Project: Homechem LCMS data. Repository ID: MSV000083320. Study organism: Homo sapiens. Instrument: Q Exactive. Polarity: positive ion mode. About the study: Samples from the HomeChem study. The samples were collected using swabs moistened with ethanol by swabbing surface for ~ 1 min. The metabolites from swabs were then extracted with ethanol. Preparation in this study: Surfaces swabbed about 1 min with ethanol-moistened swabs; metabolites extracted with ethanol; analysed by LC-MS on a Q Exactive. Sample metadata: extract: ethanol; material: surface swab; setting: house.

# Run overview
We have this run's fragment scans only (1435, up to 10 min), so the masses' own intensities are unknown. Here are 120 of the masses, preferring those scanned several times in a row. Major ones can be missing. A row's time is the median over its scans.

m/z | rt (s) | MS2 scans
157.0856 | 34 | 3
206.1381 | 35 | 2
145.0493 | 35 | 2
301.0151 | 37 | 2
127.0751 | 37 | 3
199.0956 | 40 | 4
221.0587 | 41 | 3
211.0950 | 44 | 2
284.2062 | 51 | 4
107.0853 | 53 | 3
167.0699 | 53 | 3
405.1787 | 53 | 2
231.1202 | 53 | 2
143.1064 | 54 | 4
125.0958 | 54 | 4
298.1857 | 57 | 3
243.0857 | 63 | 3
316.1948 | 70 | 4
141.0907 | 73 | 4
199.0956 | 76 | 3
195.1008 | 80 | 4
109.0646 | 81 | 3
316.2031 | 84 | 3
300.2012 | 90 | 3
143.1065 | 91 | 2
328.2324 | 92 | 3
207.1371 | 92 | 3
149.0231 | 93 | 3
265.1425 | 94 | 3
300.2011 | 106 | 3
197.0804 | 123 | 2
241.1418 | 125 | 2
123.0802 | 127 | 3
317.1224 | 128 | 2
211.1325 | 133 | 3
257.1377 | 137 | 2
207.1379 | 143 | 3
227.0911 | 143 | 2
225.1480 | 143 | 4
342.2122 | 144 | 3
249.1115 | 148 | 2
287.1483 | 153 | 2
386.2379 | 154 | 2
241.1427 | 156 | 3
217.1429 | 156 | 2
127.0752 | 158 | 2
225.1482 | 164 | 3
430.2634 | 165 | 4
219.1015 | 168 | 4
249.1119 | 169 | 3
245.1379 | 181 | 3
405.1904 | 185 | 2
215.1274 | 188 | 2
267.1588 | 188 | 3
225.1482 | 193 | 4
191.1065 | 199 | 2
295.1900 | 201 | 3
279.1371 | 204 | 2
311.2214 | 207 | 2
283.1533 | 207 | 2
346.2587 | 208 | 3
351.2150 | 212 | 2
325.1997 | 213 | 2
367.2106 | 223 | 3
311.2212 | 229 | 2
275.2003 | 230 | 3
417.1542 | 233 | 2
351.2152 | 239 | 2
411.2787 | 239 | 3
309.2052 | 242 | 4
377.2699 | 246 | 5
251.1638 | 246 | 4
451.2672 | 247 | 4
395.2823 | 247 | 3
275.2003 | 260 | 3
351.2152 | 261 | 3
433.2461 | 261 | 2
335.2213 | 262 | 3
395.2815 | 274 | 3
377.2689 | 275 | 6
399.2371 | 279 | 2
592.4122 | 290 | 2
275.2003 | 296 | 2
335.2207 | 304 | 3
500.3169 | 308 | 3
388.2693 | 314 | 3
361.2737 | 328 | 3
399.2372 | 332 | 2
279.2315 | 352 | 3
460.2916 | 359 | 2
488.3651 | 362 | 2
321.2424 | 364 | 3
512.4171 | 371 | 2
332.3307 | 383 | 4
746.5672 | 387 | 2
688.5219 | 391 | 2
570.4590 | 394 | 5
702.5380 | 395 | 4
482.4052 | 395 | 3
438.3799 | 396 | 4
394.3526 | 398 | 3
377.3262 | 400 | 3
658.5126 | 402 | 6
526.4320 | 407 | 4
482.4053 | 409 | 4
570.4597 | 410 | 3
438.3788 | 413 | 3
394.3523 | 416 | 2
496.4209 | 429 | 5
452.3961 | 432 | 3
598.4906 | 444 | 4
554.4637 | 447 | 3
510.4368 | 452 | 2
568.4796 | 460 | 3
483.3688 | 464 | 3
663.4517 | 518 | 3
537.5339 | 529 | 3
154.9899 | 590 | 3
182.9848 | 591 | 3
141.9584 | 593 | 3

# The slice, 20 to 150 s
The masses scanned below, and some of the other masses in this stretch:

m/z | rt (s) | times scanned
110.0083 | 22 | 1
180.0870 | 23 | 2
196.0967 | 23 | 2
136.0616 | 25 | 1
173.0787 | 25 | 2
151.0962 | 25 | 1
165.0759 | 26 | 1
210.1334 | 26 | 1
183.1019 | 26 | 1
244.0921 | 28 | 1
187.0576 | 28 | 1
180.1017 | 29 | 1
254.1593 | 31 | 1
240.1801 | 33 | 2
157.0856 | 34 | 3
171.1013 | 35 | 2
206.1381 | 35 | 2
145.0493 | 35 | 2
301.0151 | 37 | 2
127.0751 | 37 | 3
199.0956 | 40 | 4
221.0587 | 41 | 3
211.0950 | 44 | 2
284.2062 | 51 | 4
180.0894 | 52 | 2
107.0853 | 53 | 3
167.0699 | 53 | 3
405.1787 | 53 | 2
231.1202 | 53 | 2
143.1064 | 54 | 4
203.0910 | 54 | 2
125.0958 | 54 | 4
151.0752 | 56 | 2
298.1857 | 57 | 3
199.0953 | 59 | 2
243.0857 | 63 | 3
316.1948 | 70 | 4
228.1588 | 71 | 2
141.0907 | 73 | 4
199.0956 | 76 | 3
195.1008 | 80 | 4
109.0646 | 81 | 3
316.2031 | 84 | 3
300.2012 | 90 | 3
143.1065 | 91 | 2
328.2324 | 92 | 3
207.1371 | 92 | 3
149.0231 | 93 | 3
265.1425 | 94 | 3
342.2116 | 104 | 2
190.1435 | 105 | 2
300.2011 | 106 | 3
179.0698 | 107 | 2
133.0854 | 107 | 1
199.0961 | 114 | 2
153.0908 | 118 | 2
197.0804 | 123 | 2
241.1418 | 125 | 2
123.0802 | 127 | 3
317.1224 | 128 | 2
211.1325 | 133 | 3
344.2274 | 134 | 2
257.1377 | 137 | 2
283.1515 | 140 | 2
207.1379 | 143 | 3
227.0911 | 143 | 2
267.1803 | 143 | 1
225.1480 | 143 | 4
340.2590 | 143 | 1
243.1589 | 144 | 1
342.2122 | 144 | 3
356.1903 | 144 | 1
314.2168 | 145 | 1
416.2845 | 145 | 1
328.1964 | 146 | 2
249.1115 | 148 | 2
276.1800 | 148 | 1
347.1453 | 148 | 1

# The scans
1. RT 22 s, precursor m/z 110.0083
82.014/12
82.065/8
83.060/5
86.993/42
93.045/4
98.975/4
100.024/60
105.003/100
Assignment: Probably not a sample metabolite as such: magnesium adduct ion, MgC3H4NO2+. (p = 0.96)

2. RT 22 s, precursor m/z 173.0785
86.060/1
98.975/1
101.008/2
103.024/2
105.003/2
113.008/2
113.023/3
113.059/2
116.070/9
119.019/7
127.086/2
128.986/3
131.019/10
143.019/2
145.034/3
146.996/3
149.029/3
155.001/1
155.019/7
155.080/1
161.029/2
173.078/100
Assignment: Fragments with one fitting formula: 127.086 C6H11N2O+, 116.070 C5H10NO2+, 113.023 C5H5O3+. No formula scored well. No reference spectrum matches.

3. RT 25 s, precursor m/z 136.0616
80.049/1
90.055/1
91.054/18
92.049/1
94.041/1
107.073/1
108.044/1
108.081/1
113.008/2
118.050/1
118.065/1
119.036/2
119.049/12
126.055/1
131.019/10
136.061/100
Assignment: The ion is C5H6N5+.

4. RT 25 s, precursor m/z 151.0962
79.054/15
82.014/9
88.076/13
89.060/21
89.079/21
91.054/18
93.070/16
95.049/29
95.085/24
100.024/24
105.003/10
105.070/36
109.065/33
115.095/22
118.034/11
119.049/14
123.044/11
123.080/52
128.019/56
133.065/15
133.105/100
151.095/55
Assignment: Tentative composition C6H15O4+.

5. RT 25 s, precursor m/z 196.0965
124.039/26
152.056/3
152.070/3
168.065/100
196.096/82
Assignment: Likely formula C10H14NO3 ([M]+, ion C10H14NO3+). (p = 0.84).
Peak assignments: 124.039 C6H6NO2+; 168.065 C8H10NO3+; 196.096 C10H14NO3+ (precursor)
Possible structures for C10H14NO3 [M]+ (probability): CCOC(=O)c1ccc[n+](CCO)c1 (in silico) (0.17); CCOC(=O)c1cc[n+](CCO)cc1 (in silico) (0.04); other (0.79)

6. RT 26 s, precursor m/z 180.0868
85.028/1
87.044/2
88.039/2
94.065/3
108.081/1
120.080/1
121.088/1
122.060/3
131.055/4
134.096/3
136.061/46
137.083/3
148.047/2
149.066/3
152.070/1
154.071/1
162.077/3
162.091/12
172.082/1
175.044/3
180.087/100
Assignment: Tentative composition C7H10N5O+. (p = 0.61).
Peak assignments: 136.061 C5H6N5+; 162.077 C7H8N5+; 180.087 C7H10N5O+ (precursor)
Possible structures for C7H9N5O [M+H]+ (probability): 2-(6-aminopurin-9-yl)ethanol, Nc1ncnc2c1ncn2CCO (0.29); 2-(6-imino-7H-purin-1-yl)ethanol, N=c1c2[nH]cnc2ncn1CCO (0.11); other (0.60)

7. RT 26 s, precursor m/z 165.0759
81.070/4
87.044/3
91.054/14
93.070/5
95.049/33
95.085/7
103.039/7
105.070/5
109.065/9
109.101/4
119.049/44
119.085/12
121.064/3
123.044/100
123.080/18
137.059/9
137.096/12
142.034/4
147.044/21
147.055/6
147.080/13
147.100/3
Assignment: Fragments with one fitting formula: 119.085 C9H11+, 103.039 C4H7O3+, 95.085 C7H11+. No formula scored well. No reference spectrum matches.

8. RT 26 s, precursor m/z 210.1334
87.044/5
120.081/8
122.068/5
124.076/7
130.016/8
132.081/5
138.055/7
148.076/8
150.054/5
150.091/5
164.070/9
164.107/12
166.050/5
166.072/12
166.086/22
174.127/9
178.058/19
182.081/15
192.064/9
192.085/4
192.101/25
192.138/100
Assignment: The ion is C8H20NO5+. Another ion of the same compound would help confirm this.

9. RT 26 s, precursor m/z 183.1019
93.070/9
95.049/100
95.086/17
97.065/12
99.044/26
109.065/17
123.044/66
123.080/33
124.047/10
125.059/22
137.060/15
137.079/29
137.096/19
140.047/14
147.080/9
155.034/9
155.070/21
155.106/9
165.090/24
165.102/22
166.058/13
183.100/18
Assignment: Likely formula C10H14O3 ([M+H]+, ion C10H15O3+). (p = 0.77).
Peak assignments: 93.070 C7H9+; 95.049 C6H7O+; 95.086 C7H11+; 97.065 C6H9O+; 99.044 C5H7O2+; 109.065 C7H9O+; 123.044 C7H7O2+; 123.080 C8H11O+; 125.059 C7H9O2+; 137.060 C8H9O2+; 137.096 C9H13O+; 140.047 C7H8O3+•; 147.080 C10H11O+; 155.070 C8H11O3+; 155.106 C9H15O2+; 165.090 C10H13O2+; 183.100 C10H15O3+ (precursor)
Possible structures for C10H14O3 [M+H]+ (probability): Ramulosin, CC1CC2CCCC(O)=C2C(=O)O1 (0.10); Xylariolide F, Cc1oc(=O)ccc1CCC(C)O (0.05); other (0.85)

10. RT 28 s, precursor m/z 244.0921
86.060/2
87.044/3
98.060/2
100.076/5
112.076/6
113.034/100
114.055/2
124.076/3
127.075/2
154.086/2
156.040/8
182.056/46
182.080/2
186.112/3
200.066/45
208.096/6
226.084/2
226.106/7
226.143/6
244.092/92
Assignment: Tentative composition C9H14N3O5+. This scan alone may not settle the call. (p = 0.74).
Peak assignments: 100.076 C5H10NO+; 112.076 C6H10NO+; 113.034 C4H5N2O2+; 156.040 C5H6N3O3+; 182.056 C7H8N3O3+; 200.066 C7H10N3O4+; 244.092 C9H14N3O5+ (precursor)

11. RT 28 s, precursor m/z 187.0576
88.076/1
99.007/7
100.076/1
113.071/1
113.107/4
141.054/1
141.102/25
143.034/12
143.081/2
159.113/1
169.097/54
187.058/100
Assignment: Tentative composition C6H12NaO5+. Another ion of the same compound would help confirm this.

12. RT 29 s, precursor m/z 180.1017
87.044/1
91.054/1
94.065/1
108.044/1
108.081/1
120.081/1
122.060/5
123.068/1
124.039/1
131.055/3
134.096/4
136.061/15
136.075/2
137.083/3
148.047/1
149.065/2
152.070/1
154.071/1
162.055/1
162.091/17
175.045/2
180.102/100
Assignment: Likely formula C10H13NO2 ([M+H]+, ion C10H14NO2+). (p = 0.75).
Peak assignments: 87.044 C4H7O2+; 91.054 C7H7+; 94.065 C6H8N+; 108.044 C6H6NO+; 108.081 C7H10N+; 120.081 C8H10N+; 122.060 C7H8NO+; 124.039 C6H6NO2+; 134.096 C9H12N+; 136.075 C8H10NO+; 137.083 C8H11NO+•; 152.070 C8H10NO2+; 162.091 C10H12NO+; 180.102 C10H14NO2+ (precursor)
Possible structures for C10H13NO2 [M+H]+ (probability): Maltoxazine, O=C1CCC2=C1N1CCCC1OC2 (0.06); CC(O)=C1CC(=O)C2=C1CCCN2 (0.04); other (0.90)

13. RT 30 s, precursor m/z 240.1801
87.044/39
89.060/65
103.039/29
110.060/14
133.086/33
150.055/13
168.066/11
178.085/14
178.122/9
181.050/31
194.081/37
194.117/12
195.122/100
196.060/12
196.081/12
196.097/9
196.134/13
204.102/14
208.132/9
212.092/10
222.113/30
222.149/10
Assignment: Tentative composition C10H26NO5+. (p = 0.64).
Peak assignments: 87.044 C4H7O2+; 89.060 C4H9O2+; 103.039 C4H7O3+; 195.122 C8H19O5+
Possible structures for C10H22O5 [M+NH4]+ (probability): 3,6,9,12-Tetraoxatetradecan-1-ol, CCOCCOCCOCCOCCO (0.27); other (0.73)

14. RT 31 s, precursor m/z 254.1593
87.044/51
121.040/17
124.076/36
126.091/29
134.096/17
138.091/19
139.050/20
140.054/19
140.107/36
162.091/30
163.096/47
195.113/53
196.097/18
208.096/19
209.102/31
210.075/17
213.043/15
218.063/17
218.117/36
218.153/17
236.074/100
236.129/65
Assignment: Tentative composition C10H24NO6+. Another ion of the same compound would help confirm this.

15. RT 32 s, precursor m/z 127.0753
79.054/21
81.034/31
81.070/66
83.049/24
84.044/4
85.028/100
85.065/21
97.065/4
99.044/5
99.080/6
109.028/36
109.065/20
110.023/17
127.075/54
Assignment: Likely formula C7H10O2 ([M+H]+, ion C7H11O2+). (p = 0.80).
Peak assignments: 79.054 C6H7+; 81.034 C5H5O+; 81.070 C6H9+; 83.049 C5H7O+; 85.028 C4H5O2+; 85.065 C5H9O+; 99.044 C5H7O2+; 99.080 C6H11O+; 109.065 C7H9O+; 127.075 C7H11O2+ (precursor)
Possible structures for C7H10O2 [M+H]+ (probability): 2-oxohept-3-enal, CCCC=CC(=O)C=O (0.09); 5-propylfuran-3-one, CCCC1=CC(=O)CO1 (0.06); 2-propylbut-2-enedial, CCCC(C=O)=CC=O (0.04); 4-oxohept-2-enal, CCCC(=O)C=CC=O (0.04); other (0.77)

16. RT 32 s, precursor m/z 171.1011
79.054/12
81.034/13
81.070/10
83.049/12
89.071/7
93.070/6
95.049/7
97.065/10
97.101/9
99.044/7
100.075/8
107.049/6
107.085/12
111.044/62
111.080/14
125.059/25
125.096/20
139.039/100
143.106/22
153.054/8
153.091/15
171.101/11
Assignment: Likely formula C9H14O3 ([M+H]+, ion C9H15O3+). (p = 0.80).
Peak assignments: 79.054 C6H7+; 81.034 C5H5O+; 81.070 C6H9+; 83.049 C5H7O+; 93.070 C7H9+; 95.049 C6H7O+; 97.065 C6H9O+; 97.101 C7H13+; 99.044 C5H7O2+; 107.049 C7H7O+; 107.085 C8H11+; 111.044 C6H7O2+; 111.080 C7H11O+; 125.059 C7H9O2+; 125.096 C8H13O+; 143.106 C8H15O2+; 153.091 C9H13O2+; 171.101 C9H15O3+ (precursor)

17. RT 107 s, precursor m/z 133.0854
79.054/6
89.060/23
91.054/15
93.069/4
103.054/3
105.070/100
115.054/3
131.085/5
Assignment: The ion is C6H13O3+. Possibly formed in the source.

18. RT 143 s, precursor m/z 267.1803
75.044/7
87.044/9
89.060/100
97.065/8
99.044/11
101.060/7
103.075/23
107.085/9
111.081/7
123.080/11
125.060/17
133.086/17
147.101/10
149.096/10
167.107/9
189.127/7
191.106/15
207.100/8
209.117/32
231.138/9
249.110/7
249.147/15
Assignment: Likely formula C12H26O6 ([M+H]+, ion C12H27O6+). (p = 0.87).
Peak assignments: 75.044 C3H7O2+; 87.044 C4H7O2+; 89.060 C4H9O2+; 97.065 C6H9O+; 99.044 C5H7O2+; 101.060 C5H9O2+; 103.075 C5H11O2+; 107.085 C8H11+; 111.081 C7H11O+; 123.080 C8H11O+; 125.060 C7H9O2+; 133.086 C6H13O3+; 147.101 C7H15O3+; 149.096 C10H13O+; 167.107 C10H15O2+

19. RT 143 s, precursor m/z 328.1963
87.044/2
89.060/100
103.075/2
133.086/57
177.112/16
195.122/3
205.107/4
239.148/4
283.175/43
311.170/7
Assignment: Likely O=COCCOCCOCCOCCOCCOCCO (C13H26O8, [M+NH4]+). (p = 0.73). Class: Carboxylic acids and derivatives.
Peak assignments: 89.060 C4H9O2+ (piece *CCOCCO); 133.086 C6H13O3+ (piece *CCOCCOCCO); 177.112 C8H17O4+ (piece *CCOCCOCCOCCO); 283.175 C12H27O7+; 311.170 C13H27O8+
Possible structures for C13H26O8 [M+NH4]+ (probability): O=COCCOCCOCCOCCOCCOCCO (0.73); other (0.27)

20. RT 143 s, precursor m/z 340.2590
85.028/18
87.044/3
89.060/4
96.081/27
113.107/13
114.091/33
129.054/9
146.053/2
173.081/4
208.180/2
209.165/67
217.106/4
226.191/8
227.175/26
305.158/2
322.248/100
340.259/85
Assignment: Likely O=C1CCCCCNC(=O)CCCCCNC(=O)CCCCCN1 (C18H33N3O3, [M+H]+). (p = 0.74). Class: Lactams.
Peak assignments: 85.028 C4H5O2+; 96.081 C6H10N+; 113.107 C6H13N2+; 114.091 C6H12NO+; 129.054 C6H9O3+; 209.165 C12H21N2O+; 226.191 C12H24N3O+; 227.175 C12H23N2O2+; 322.248 C18H32N3O2+; 340.259 C18H34N3O3+ (precursor)
Possible structures for C18H33N3O3 [M+H]+ (probability): O=C1CCCCCNC(=O)CCCCCNC(=O)CCCCCN1 (0.74); other (0.26)

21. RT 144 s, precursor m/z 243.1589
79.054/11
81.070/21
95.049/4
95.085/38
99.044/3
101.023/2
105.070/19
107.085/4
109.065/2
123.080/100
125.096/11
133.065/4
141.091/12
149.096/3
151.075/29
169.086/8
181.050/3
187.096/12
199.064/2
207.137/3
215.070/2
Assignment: Likely formula C13H22O4 ([M+H]+, ion C13H23O4+). (p = 0.89).
Peak assignments: 79.054 C6H7+; 81.070 C6H9+; 95.085 C7H11+; 105.070 C8H9+; 107.085 C8H11+; 123.080 C8H11O+; 125.096 C8H13O+; 133.065 C9H9O+; 141.091 C8H13O2+; 169.086 C9H13O3+; 187.096 C9H15O4+

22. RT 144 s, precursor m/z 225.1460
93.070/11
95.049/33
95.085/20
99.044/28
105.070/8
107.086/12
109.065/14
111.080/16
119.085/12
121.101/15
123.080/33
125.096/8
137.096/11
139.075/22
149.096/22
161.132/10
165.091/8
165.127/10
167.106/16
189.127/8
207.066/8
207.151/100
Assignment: Fragments with one fitting formula: 149.096 C10H13O+. No formula scored well. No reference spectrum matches.

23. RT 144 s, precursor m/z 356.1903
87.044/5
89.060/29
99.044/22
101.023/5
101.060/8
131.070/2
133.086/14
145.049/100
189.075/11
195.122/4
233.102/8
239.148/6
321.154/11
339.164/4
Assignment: Neutral losses: H2O + NH3 to 321.154. Fragments with one fitting formula: 145.049 C6H9O4+, 133.086 C6H13O3+, 101.060 C5H9O2+, 101.023 C4H5O3+, 99.044 C5H7O2+, 89.060 C4H9O2+. No formula scored well. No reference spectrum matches.

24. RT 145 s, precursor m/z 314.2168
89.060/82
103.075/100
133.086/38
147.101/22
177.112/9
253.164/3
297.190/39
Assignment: Likely hexaethylene glycol monomethyl ether, COCCOCCOCCOCCOCCOCCO (C13H28O7, [M+NH4]+). (p = 0.80). Class: Organooxygen compounds.
Peak assignments: 89.060 C4H9O2+; 103.075 C5H11O2+ (piece *CCOCCOC); 133.086 C6H13O3+; 147.101 C7H15O3+ (piece *CCOCCOCCOC); 297.190 C13H29O7+
Possible structures for C13H28O7 [M+NH4]+ (probability): hexaethylene glycol monomethyl ether, COCCOCCOCCOCCOCCOCCO (0.80); other (0.20)

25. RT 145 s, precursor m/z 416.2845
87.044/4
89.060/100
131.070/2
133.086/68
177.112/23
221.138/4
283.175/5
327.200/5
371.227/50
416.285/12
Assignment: Likely formula C18H38O9 ([M+NH4]+, ion C18H42NO9+). (p = 0.84). Class: Organooxygen compounds.
Peak assignments: 87.044 C4H7O2+; 89.060 C4H9O2+; 133.086 C6H13O3+; 177.112 C8H17O4+; 283.175 C12H27O7+; 327.200 C14H31O8+; 371.227 C16H35O9+; 416.285 C18H42NO9+ (precursor)
Possible structures for C18H38O9 [M+NH4]+ (probability): 3,6,9,12,15,18,21,24-octaoxahexacosan-1-ol, CCOCCOCCOCCOCCOCCOCCOCCOCCO (0.41); other (0.59)

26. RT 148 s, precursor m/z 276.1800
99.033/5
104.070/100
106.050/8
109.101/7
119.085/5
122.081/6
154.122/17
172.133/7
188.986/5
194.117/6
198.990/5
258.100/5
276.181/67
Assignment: Tentative composition C13H26NO5+. (p = 0.80).
Peak assignments: 104.070 C4H10NO2+; 106.050 C3H8NO3+; 109.101 C8H13+; 119.085 C9H11+; 122.081 C4H12NO3+; 154.122 C9H16NO+; 172.133 C9H18NO2+; 194.117 C11H16NO2+; 276.181 C13H26NO5+ (precursor)

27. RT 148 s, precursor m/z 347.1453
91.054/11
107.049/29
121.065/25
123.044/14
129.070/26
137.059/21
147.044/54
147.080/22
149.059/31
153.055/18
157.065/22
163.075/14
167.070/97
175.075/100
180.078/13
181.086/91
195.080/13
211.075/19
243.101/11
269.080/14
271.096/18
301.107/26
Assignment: Fragments with one fitting formula: 153.055 C8H9O3+, 129.070 C10H9+, 123.044 C7H7O2+, 121.065 C8H9O+, 107.049 C7H7O+, 91.054 C7H7+. Candidate ion formulas, none certain: C14H23N2O8+ 0.39; C17H24NaO6+ 0.13. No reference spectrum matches.

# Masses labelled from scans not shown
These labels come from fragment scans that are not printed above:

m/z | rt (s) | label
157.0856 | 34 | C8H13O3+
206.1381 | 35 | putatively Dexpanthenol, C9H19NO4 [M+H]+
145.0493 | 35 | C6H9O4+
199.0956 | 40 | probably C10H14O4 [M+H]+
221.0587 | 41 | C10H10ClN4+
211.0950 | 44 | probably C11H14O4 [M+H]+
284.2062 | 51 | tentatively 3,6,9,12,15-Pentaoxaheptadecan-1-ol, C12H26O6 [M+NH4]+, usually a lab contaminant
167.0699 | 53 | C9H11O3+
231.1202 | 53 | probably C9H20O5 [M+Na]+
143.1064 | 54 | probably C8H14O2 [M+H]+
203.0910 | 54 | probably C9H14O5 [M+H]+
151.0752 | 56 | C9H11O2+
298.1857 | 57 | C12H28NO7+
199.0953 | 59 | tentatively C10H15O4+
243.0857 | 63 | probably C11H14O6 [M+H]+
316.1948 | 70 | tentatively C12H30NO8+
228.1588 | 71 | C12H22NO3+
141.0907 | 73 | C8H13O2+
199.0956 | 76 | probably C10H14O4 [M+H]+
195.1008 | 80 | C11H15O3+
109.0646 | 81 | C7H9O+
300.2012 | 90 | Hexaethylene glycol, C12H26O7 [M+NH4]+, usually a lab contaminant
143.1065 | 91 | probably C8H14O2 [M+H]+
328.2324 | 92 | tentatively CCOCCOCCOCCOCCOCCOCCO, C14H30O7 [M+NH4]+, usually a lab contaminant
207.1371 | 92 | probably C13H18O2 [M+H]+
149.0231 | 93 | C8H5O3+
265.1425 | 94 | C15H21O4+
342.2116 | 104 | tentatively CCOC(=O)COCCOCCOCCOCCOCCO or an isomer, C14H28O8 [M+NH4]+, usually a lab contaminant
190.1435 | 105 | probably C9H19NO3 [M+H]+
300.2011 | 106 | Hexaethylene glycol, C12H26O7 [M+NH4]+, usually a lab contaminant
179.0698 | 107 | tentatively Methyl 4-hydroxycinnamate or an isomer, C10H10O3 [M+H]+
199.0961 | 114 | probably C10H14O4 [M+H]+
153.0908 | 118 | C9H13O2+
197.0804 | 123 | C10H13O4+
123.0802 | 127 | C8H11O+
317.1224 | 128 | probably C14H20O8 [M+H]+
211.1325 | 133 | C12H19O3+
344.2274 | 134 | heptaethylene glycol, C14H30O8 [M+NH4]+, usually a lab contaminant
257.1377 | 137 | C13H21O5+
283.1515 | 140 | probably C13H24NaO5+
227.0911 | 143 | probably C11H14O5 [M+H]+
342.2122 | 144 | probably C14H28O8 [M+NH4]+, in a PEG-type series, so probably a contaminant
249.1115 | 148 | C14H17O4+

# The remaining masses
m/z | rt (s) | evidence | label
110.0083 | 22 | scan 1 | probably a magnesium adduct ion
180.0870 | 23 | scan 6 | tentatively C7H10N5O+
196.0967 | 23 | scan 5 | probably C10H14NO3 [M]+
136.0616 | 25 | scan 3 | probably C5H6N5+
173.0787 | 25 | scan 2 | not assigned
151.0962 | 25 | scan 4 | tentatively C6H15O4+
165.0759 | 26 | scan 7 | not assigned
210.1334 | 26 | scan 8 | probably C8H20NO5+
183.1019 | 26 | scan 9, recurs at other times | probably C10H14O3 [M+H]+ (perhaps background, or a peak's tail)
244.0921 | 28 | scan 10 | tentatively C9H14N3O5+
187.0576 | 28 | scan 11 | tentatively C6H12NaO5+
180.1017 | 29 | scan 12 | probably C10H13NO2 [M+H]+
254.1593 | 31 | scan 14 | tentatively C10H24NO6+
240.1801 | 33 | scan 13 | tentatively C10H26NO5+
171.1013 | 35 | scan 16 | probably C9H14O3 [M+H]+
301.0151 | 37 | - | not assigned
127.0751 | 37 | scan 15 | probably C7H10O2 [M+H]+
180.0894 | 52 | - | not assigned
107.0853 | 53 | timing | probably [M+H-2H2O]+ of the molecule that gives 143.1064 (C8H14O2)
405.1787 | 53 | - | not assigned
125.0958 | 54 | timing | probably [M+H-H2O]+ of the molecule that gives 143.1064 (C8H14O2)
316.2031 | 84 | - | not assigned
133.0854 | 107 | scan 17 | probably C6H13O3+
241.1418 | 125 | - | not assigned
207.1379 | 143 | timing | probably [M+H-2H2O]+ of the molecule that gives 243.1589 (C13H22O4)
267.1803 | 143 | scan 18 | probably C12H26O6 [M+H]+
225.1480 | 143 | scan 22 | not assigned
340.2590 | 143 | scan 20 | likely O=C1CCCCCNC(=O)CCCCCNC(=O)CCCCCN1, C18H33N3O3 [M+H]+, usually a lab contaminant
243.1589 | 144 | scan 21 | probably C13H22O4 [M+H]+
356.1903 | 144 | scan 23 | not assigned
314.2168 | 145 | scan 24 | likely hexaethylene glycol monomethyl ether, C13H28O7 [M+NH4]+, usually a lab contaminant
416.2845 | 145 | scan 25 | probably C18H38O9 [M+NH4]+, in a PEG-type series, so probably a contaminant
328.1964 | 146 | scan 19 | likely O=COCCOCCOCCOCCOCCOCCO, C13H26O8 [M+NH4]+, usually a lab contaminant
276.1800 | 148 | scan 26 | tentatively C13H26NO5+
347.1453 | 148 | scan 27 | not assigned

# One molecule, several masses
- At 54 s, 3 masses probably come from one molecule, C8H14O2: 143.1064 [M+H]+, 125.0958 [M+H-H2O]+ and 107.0853 [M+H-2H2O]+.
- At 144 s, 2 masses probably come from one molecule, C13H22O4: 243.1589 [M+H]+ and 207.1379 [M+H-2H2O]+.